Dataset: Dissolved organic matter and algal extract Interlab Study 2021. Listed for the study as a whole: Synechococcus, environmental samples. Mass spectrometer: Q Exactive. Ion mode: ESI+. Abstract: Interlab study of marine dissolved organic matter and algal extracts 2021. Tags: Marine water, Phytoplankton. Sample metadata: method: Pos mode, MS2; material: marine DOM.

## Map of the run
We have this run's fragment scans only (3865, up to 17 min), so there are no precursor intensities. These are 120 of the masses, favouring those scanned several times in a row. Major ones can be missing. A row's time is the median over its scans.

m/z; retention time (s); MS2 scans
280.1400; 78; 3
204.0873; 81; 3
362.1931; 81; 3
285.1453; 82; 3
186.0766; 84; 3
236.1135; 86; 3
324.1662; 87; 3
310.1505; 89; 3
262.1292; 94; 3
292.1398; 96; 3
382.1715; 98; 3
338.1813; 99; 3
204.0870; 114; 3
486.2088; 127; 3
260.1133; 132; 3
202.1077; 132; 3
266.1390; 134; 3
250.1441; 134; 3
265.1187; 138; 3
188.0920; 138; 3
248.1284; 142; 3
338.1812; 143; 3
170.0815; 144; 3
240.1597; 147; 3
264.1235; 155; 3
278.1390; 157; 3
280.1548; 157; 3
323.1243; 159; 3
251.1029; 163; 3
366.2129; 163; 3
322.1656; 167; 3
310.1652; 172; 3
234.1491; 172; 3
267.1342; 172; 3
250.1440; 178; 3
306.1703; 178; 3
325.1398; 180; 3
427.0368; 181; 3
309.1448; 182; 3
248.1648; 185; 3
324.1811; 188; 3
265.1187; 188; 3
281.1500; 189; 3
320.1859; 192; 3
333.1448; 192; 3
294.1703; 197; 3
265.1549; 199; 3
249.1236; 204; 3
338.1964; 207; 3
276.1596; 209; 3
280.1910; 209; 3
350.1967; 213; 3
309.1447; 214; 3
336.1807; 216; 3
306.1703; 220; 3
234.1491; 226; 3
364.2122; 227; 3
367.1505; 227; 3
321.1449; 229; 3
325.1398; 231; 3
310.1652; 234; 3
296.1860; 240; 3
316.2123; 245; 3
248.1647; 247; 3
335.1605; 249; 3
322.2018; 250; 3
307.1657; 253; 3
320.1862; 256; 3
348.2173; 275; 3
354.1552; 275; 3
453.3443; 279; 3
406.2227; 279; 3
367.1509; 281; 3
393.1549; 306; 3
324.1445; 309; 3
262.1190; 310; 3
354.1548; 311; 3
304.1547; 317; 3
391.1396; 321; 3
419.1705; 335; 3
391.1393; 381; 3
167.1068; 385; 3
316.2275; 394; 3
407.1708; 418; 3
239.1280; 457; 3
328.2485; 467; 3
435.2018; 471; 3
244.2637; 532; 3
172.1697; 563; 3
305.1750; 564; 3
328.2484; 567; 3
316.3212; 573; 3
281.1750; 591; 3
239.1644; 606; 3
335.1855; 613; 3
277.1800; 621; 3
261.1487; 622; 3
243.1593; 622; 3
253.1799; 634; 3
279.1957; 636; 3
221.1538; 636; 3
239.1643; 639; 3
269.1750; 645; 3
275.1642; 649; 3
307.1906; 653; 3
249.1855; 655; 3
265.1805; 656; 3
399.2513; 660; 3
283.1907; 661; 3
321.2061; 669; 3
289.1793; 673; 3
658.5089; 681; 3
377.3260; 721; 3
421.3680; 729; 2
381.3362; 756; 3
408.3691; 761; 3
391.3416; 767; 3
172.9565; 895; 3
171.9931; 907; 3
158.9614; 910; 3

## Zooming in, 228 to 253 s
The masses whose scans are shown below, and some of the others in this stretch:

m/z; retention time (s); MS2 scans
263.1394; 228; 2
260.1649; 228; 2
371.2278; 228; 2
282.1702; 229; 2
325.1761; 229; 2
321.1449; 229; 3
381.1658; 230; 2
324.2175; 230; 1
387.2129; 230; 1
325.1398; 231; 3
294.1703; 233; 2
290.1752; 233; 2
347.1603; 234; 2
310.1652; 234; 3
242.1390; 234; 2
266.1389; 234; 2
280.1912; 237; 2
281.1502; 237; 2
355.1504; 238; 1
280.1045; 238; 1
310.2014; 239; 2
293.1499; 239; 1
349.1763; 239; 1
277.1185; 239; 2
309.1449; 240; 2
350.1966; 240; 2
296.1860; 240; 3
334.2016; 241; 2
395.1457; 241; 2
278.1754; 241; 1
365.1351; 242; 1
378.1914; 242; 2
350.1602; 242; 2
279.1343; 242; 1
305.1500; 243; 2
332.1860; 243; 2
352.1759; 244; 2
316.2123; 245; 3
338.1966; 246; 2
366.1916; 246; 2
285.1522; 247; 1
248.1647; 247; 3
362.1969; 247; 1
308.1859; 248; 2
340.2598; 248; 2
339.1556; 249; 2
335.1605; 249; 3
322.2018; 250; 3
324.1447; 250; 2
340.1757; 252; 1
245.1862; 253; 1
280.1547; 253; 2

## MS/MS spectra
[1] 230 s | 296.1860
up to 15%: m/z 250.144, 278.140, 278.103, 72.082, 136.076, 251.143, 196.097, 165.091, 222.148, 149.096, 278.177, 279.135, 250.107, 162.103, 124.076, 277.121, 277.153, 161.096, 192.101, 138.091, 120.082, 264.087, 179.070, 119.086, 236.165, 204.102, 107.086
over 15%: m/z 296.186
Ion C16H26NO4+, likely [M+H]+ of C16H25NO4; structure open. (p = 0.72).
Peak assignments: 72.082 C4H10N+ | 107.086 C8H11+ | 119.086 C9H11+ | 120.082 C8H10N+ | 124.076 C7H10NO+ | 136.076 C8H10NO+ | 138.091 C8H12NO+ | 149.096 C10H13O+ | 161.096 C11H13O+ | 165.091 C10H13O2+ | 179.070 C10H11O3+ | 196.097 C10H14NO3+ | 236.165 C14H22NO2+ loss of C2H4O2 | 250.144 C14H20NO3+ loss of C2H6O | 278.177 C16H24NO3+ loss of H2O | 296.186 precursor

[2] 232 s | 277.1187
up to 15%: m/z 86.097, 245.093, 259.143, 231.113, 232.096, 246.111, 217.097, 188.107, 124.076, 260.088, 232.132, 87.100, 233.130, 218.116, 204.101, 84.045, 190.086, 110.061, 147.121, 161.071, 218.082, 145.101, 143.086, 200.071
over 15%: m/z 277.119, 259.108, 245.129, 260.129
Ion C14H17N2O4+, likely [M+H]+ of C14H16N2O4; structure open. (p = 0.90).
Peak assignments: 84.045 C4H6NO+ | 86.097 C5H12N+ | 110.061 C6H8NO+ | 124.076 C7H10NO+ | 143.086 C11H11+ | 145.101 C11H13+ | 161.071 C9H9N2O+ | 188.107 C12H14NO+ loss of C2H3NO3 | 190.086 C11H12NO2+ loss of C3H5NO2 | 200.071 C12H10NO2+ loss of C2H7NO2 | 217.097 C12H13N2O2+ loss of C2H4O2 | 218.082 C12H12NO3+ loss of C2H5NO | 231.113 C13H15N2O2+ loss of CH2O2 | 233.130 C13H17N2O2+ loss of CO2 | 245.093 C13H13N2O3+ loss of CH4O | 259.108 C14H15N2O3+ loss of H2O | 277.119 precursor

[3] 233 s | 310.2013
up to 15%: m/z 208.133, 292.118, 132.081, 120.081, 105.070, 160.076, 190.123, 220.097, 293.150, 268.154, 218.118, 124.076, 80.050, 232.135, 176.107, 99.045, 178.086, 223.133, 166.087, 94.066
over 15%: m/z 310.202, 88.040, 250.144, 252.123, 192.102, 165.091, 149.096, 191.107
Ion C17H28NO4+, likely [M+H]+ of C17H27NO4; structure open. (p = 0.87).
Peak assignments: 80.050 C5H6N+ | 88.040 C3H6NO2+ | 94.066 C6H8N+ | 99.045 C5H7O2+ | 105.070 C8H9+ | 120.081 C8H10N+ | 124.076 C7H10NO+ | 132.081 C9H10N+ | 149.096 C10H13O+ | 160.076 C10H10NO+ | 165.091 C10H13O2+ | 166.087 C9H12NO2+ | 176.107 C11H14NO+ | 178.086 C10H12NO2+ | 190.123 C12H16NO+ | 191.107 C12H15O2+ | 192.102 C11H14NO2+ | 208.133 C12H18NO2+ | 223.133 C13H19O3+ loss of C4H9NO | 232.135 C14H18NO2+ | 250.144 C14H20NO3+ loss of C3H8O | 252.123 C13H18NO4+ loss of C4H10 | 268.154 C14H22NO4+ loss of C3H6 | 310.202 precursor

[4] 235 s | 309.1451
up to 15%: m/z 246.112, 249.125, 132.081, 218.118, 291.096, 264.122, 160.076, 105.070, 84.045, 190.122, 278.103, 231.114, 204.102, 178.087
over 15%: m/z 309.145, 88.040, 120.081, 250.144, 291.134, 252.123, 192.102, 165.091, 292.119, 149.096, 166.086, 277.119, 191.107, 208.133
The ion is C15H21N2O5+. (p = 1.00).
Peak assignments: 84.045 C4H6NO+ | 88.040 C3H6NO2+ | 105.070 C8H9+ | 120.081 C8H10N+ | 132.081 C9H10N+ | 149.096 C10H13O+ | 160.076 C10H10NO+ | 165.091 C10H13O2+ | 166.086 C9H12NO2+ | 178.087 C10H12NO2+ | 190.122 C12H16NO+ | 191.107 C12H15O2+ | 192.102 C11H14NO2+ | 204.102 C12H14NO2+ | 208.133 C12H18NO2+ | 218.118 C13H16NO2+ loss of C2H5NO3 | 231.114 C13H15N2O2+ loss of C2H6O3 | 246.112 C14H16NO3+ loss of CH5NO2 | 249.125 C13H17N2O3+ loss of C2H4O2 | 250.144 C14H20NO3+ loss of CHNO2 | 252.123 C13H18NO4+ loss of C2H3NO | 277.119 C14H17N2O4+ loss of CH4O | 278.103 C14H16NO5+ loss of CH5N | 291.134 C15H19N2O4+ loss of H2O | 292.119 C15H18NO5+ loss of NH3 | 309.145 precursor

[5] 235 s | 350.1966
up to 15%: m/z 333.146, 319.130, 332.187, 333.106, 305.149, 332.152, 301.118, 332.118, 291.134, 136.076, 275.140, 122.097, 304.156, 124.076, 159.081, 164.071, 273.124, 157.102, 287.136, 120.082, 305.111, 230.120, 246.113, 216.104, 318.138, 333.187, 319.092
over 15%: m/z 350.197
Ion formula probably C19H28NO5+. A better scan would help confirm this.

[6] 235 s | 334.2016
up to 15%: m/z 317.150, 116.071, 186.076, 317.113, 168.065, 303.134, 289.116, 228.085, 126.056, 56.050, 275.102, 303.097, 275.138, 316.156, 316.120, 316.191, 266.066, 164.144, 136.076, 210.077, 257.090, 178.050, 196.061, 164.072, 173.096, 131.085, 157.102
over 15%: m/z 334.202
Ion formula probably C19H28NO4+. A better scan would help confirm this. (p = 0.71).
Peak assignments: 56.050 C3H6N+ | 116.071 C5H10NO2+ | 126.056 C6H8NO2+ | 131.085 C10H11+ | 136.076 C8H10NO+ | 157.102 C12H13+ | 164.072 C9H10NO2+ | 164.144 C11H18N+ | 168.065 C8H10NO3+ | 173.096 C12H13O+ | 178.050 C9H8NO3+ | 186.076 C8H12NO4+ | 196.061 C9H10NO4+ | 210.077 C10H12NO4+ | 316.191 C19H26NO3+ loss of H2O | 334.202 precursor

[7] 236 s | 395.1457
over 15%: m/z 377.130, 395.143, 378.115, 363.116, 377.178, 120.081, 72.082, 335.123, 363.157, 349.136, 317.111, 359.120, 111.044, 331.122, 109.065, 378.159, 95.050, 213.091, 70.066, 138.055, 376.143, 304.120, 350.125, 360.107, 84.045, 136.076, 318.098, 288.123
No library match. No confident formula. Neutral losses: CH3NO to 350.125. Small ions: 120.081 C8H10N+, 95.050 C6H7O+, 84.045 C4H6NO+, 72.082 C4H10N+, 70.066 C4H8N+. Often a marker: 120.081 (phenylalanine immonium), 84.045 (glutamate or glutamine fragment), 70.066 (proline immonium); isomers are possible.

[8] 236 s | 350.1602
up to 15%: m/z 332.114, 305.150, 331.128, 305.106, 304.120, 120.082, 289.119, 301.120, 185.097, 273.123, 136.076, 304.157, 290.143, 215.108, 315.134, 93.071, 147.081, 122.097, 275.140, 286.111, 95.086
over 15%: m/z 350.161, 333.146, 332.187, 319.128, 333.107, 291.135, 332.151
Ion C18H24NO6+, likely [M+H]+ of C18H23NO6; structure open.

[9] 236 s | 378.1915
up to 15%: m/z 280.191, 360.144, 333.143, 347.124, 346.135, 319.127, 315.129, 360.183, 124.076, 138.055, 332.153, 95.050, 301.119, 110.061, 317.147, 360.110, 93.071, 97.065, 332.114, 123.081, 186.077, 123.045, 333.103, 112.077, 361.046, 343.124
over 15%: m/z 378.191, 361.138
Ion formula probably C20H28NO6+. (p = 0.89).
Peak assignments: 93.071 C7H9+ | 95.050 C6H7O+ | 97.065 C6H9O+ | 110.061 C6H8NO+ | 112.077 C6H10NO+ | 123.045 C7H7O2+ | 124.076 C7H10NO+ | 138.055 C7H8NO2+ | 186.077 C8H12NO4+ | 280.191 C16H26NO3+ loss of C4H2O3 | 360.183 C20H26NO5+ loss of H2O | 378.191 precursor

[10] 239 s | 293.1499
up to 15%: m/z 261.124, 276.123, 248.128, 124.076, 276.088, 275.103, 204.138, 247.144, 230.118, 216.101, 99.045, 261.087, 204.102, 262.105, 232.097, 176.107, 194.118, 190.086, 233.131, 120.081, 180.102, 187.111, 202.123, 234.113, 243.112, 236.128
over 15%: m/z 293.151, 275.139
The ion is C15H21N2O4+. (p = 0.99).
Peak assignments: 99.045 C5H7O2+ | 120.081 C8H10N+ | 124.076 C7H10NO+ | 176.107 C11H14NO+ | 180.102 C10H14NO2+ | 187.111 C13H15O+ | 194.118 C11H16NO2+ loss of C4H5NO2 | 202.123 C13H16NO+ loss of C2H5NO3 | 204.102 C12H14NO2+ loss of C3H7NO2 | 204.138 C13H18NO+ loss of C2H3NO3 | 216.101 C13H14NO2+ loss of C2H7NO2 | 230.118 C14H16NO2+ loss of CH5NO2 | 232.097 C13H14NO3+ loss of C2H7NO | 234.113 C13H16NO3+ loss of C2H5NO | 247.144 C14H19N2O2+ loss of CH2O2 | 248.128 C14H18NO3+ loss of CH3NO | 261.124 C14H17N2O3+ loss of CH4O | 275.139 C15H19N2O3+ loss of H2O | 276.123 C15H18NO4+ loss of NH3 | 293.151 precursor

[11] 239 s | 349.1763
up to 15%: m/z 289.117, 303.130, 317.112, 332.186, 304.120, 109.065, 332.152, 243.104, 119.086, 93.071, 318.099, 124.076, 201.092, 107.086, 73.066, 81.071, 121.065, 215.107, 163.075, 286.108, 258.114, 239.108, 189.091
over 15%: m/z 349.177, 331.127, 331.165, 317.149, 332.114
Ion formula probably C18H25N2O5+. (p = 0.72).
Peak assignments: 73.066 C4H9O+ | 81.071 C6H9+ | 93.071 C7H9+ | 107.086 C8H11+ | 109.065 C7H9O+ | 119.086 C9H11+ | 121.065 C8H9O+ | 124.076 C7H10NO+ | 163.075 C10H11O2+ | 189.091 C12H13O2+ | 201.092 C13H13O2+ | 215.107 C14H15O2+ | 239.108 C16H15O2+ | 243.104 C15H15O3+ | 258.114 C15H16NO3+ loss of C3H9NO2 | 286.108 C16H16NO4+ | 304.120 C16H18NO5+ loss of C2H7N | 317.149 C17H21N2O4+ loss of CH4O | 331.165 C18H23N2O4+ loss of H2O | 332.152 C18H22NO5+ loss of NH3 | 349.177 precursor

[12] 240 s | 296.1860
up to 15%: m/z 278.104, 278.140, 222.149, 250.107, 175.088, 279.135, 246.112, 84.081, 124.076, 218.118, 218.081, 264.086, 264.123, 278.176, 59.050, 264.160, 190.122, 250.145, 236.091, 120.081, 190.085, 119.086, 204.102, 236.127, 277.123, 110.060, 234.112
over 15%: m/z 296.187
Ion formula probably C16H26NO4+. A better scan would help confirm this.

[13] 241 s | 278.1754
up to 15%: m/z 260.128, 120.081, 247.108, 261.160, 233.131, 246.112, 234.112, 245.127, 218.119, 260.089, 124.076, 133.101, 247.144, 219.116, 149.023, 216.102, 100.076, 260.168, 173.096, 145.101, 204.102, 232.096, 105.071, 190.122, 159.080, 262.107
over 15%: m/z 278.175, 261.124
Ion formula probably C16H24NO3+.

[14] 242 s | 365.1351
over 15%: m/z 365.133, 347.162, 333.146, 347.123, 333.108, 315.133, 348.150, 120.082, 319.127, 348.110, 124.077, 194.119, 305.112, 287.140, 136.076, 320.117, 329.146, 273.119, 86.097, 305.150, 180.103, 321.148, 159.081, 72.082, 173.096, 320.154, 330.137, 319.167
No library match. No confident formula. Neutral losses: NH3 to 348.110. Small ions: 136.076 C8H10NO+, 124.077 C7H10NO+, 120.082 C8H10N+, 86.097 C5H12N+, 72.082 C4H10N+. Often a marker: 136.076 (tyrosine immonium), 120.082 (phenylalanine immonium), 86.097 (leucine or isoleucine immonium); isomers are possible.

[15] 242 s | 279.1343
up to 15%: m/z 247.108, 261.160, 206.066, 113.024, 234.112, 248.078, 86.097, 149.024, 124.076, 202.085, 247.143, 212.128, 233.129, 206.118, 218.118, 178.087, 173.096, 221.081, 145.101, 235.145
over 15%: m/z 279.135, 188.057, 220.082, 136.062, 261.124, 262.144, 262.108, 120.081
Ion formula probably C14H19N2O4+. A better scan would help confirm this.

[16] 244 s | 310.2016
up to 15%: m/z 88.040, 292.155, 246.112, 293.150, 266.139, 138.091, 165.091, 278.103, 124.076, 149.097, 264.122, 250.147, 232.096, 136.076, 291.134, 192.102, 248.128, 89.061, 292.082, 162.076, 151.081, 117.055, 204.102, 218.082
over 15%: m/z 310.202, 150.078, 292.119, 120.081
Ion C17H28NO4+, likely [M+H]+ of C17H27NO4; structure open. (p = 0.84).
Peak assignments: 88.040 C3H6NO2+ | 117.055 C5H9O3+ | 120.081 C8H10N+ | 124.076 C7H10NO+ | 136.076 C8H10NO+ | 138.091 C8H12NO+ | 149.097 C10H13O+ | 150.078 C5H12NO4+ | 162.076 C6H12NO4+ | 165.091 C10H13O2+ | 192.102 C11H14NO2+ | 248.128 C14H18NO3+ | 266.139 C14H20NO4+ loss of C3H8 | 310.202 precursor

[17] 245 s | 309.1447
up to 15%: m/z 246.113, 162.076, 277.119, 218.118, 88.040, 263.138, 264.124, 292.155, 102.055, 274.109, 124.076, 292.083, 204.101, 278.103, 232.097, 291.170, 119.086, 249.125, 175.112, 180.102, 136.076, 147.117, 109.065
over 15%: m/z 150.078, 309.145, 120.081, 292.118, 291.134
Ion formula probably C15H21N2O5+. (p = 0.55).
Ranked candidates for C15H20N2O5 [M+H]+: NC(Cc1ccccc1)C(=O)NC(CCCC(=O)O)C(=O)O (in silico), p=10% | none of these, p=90%
Peak assignments: 88.040 C3H6NO2+ | 102.055 C4H8NO2+ | 119.086 C9H11+ | 120.081 C8H10N+ | 124.076 C7H10NO+ | 150.078 C5H12NO4+ | 162.076 C6H12NO4+ | 218.118 C13H16NO2+ loss of C2H5NO3 | 232.097 C13H14NO3+ loss of C2H7NO2 | 246.113 C14H16NO3+ loss of CH5NO2 | 264.124 C14H18NO4+ loss of CH3NO | 274.109 C15H16NO4+ loss of H2O + NH3 | 277.119 C14H17N2O4+ loss of CH4O | 278.103 C14H16NO5+ loss of CH5N | 291.134 C15H19N2O4+ loss of H2O | 292.118 C15H18NO5+ loss of NH3 | 309.145 precursor

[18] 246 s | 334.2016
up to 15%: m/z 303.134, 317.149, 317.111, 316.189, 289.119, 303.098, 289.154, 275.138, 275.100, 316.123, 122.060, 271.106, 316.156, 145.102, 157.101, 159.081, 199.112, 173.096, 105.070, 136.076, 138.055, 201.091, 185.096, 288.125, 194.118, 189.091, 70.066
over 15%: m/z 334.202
The ion is C19H28NO4+. A better scan would help confirm this.

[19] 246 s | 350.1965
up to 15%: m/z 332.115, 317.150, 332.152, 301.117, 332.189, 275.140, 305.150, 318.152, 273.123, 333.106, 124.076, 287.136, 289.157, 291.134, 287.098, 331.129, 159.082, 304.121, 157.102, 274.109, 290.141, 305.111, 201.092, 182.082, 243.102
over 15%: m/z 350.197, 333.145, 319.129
Ion formula probably C19H28NO5+. A better scan would help confirm this.

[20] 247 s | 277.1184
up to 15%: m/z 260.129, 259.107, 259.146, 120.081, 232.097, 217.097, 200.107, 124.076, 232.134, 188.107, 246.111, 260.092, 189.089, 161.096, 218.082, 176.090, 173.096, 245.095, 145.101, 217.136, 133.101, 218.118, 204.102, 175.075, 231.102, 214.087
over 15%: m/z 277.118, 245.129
Ion formula probably C14H17N2O4+. (p = 0.75).
Peak assignments: 120.081 C8H10N+ | 124.076 C7H10NO+ | 145.101 C11H13+ | 161.096 C11H13O+ | 173.096 C12H13O+ | 175.075 C11H11O2+ | 188.107 C12H14NO+ loss of C2H3NO3 | 200.107 C13H14NO+ loss of CH3NO3 | 204.102 C12H14NO2+ loss of C2H3NO2 | 214.087 C13H12NO2+ loss of CH5NO2 | 217.097 C12H13N2O2+ loss of C2H4O2 | 218.082 C12H12NO3+ loss of C2H5NO | 218.118 C13H16NO2+ loss of CHNO2 | 232.097 C13H14NO3+ loss of CH3NO | 260.092 C14H14NO4+ loss of NH3 | 277.118 precursor

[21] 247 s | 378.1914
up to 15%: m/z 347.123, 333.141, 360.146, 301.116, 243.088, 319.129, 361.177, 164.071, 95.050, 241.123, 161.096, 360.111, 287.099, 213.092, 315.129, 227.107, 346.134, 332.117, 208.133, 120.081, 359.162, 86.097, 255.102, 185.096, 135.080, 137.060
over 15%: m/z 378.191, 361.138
Ion formula probably C20H28NO6+.

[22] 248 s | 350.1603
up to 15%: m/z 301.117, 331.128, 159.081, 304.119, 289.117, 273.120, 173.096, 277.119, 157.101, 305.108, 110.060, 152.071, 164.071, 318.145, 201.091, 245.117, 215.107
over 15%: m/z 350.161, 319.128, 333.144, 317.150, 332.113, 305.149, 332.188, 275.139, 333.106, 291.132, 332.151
Ion formula probably C18H24NO6+. A better scan would help confirm this.

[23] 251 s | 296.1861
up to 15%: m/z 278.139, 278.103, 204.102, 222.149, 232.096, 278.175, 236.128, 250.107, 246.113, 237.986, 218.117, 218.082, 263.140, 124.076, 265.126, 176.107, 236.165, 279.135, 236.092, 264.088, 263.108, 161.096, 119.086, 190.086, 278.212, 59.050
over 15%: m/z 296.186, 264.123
Ion formula probably C16H26NO4+.

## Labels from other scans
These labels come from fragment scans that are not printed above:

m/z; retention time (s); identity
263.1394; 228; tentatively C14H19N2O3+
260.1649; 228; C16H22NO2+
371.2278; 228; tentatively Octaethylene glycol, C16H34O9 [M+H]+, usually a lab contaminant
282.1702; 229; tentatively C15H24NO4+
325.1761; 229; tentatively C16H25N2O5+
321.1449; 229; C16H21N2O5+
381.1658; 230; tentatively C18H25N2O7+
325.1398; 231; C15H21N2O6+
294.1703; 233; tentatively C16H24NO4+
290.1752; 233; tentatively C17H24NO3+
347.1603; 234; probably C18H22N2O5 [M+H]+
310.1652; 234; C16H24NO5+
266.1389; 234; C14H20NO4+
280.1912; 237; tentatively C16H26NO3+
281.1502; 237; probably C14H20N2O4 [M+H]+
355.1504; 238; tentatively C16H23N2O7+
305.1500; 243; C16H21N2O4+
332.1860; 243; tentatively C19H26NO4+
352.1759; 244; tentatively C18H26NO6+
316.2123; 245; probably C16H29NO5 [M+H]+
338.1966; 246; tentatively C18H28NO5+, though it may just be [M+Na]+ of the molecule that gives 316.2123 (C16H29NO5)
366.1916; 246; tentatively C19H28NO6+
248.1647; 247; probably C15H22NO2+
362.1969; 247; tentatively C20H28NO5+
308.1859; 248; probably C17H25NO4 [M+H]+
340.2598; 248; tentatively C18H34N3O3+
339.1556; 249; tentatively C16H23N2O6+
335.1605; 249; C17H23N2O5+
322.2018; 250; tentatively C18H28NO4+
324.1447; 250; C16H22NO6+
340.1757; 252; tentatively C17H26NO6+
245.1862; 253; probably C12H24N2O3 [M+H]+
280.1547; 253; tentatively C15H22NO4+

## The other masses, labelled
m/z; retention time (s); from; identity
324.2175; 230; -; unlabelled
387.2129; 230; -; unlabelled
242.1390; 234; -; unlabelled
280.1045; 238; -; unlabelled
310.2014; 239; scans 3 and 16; probably C17H27NO4 [M+H]+
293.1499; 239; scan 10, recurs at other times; C15H21N2O4+ (perhaps background, or a peak's tail)
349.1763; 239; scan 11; tentatively C18H25N2O5+
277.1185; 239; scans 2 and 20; probably C14H16N2O4 [M+H]+
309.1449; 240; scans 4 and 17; C15H21N2O5+
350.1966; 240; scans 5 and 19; tentatively C19H28NO5+
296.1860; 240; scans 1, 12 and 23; probably C16H25NO4 [M+H]+
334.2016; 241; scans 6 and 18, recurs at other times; tentatively C19H28NO4+ (perhaps background, or a peak's tail)
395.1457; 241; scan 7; unlabelled
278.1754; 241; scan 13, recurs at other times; tentatively C16H24NO3+ (perhaps background, or a peak's tail)
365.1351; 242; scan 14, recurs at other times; unlabelled (perhaps background, or a peak's tail)
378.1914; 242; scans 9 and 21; tentatively C20H28NO6+
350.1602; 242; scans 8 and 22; probably C18H23NO6 [M+H]+
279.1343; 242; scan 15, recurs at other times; tentatively C14H19N2O4+ (perhaps background, or a peak's tail)
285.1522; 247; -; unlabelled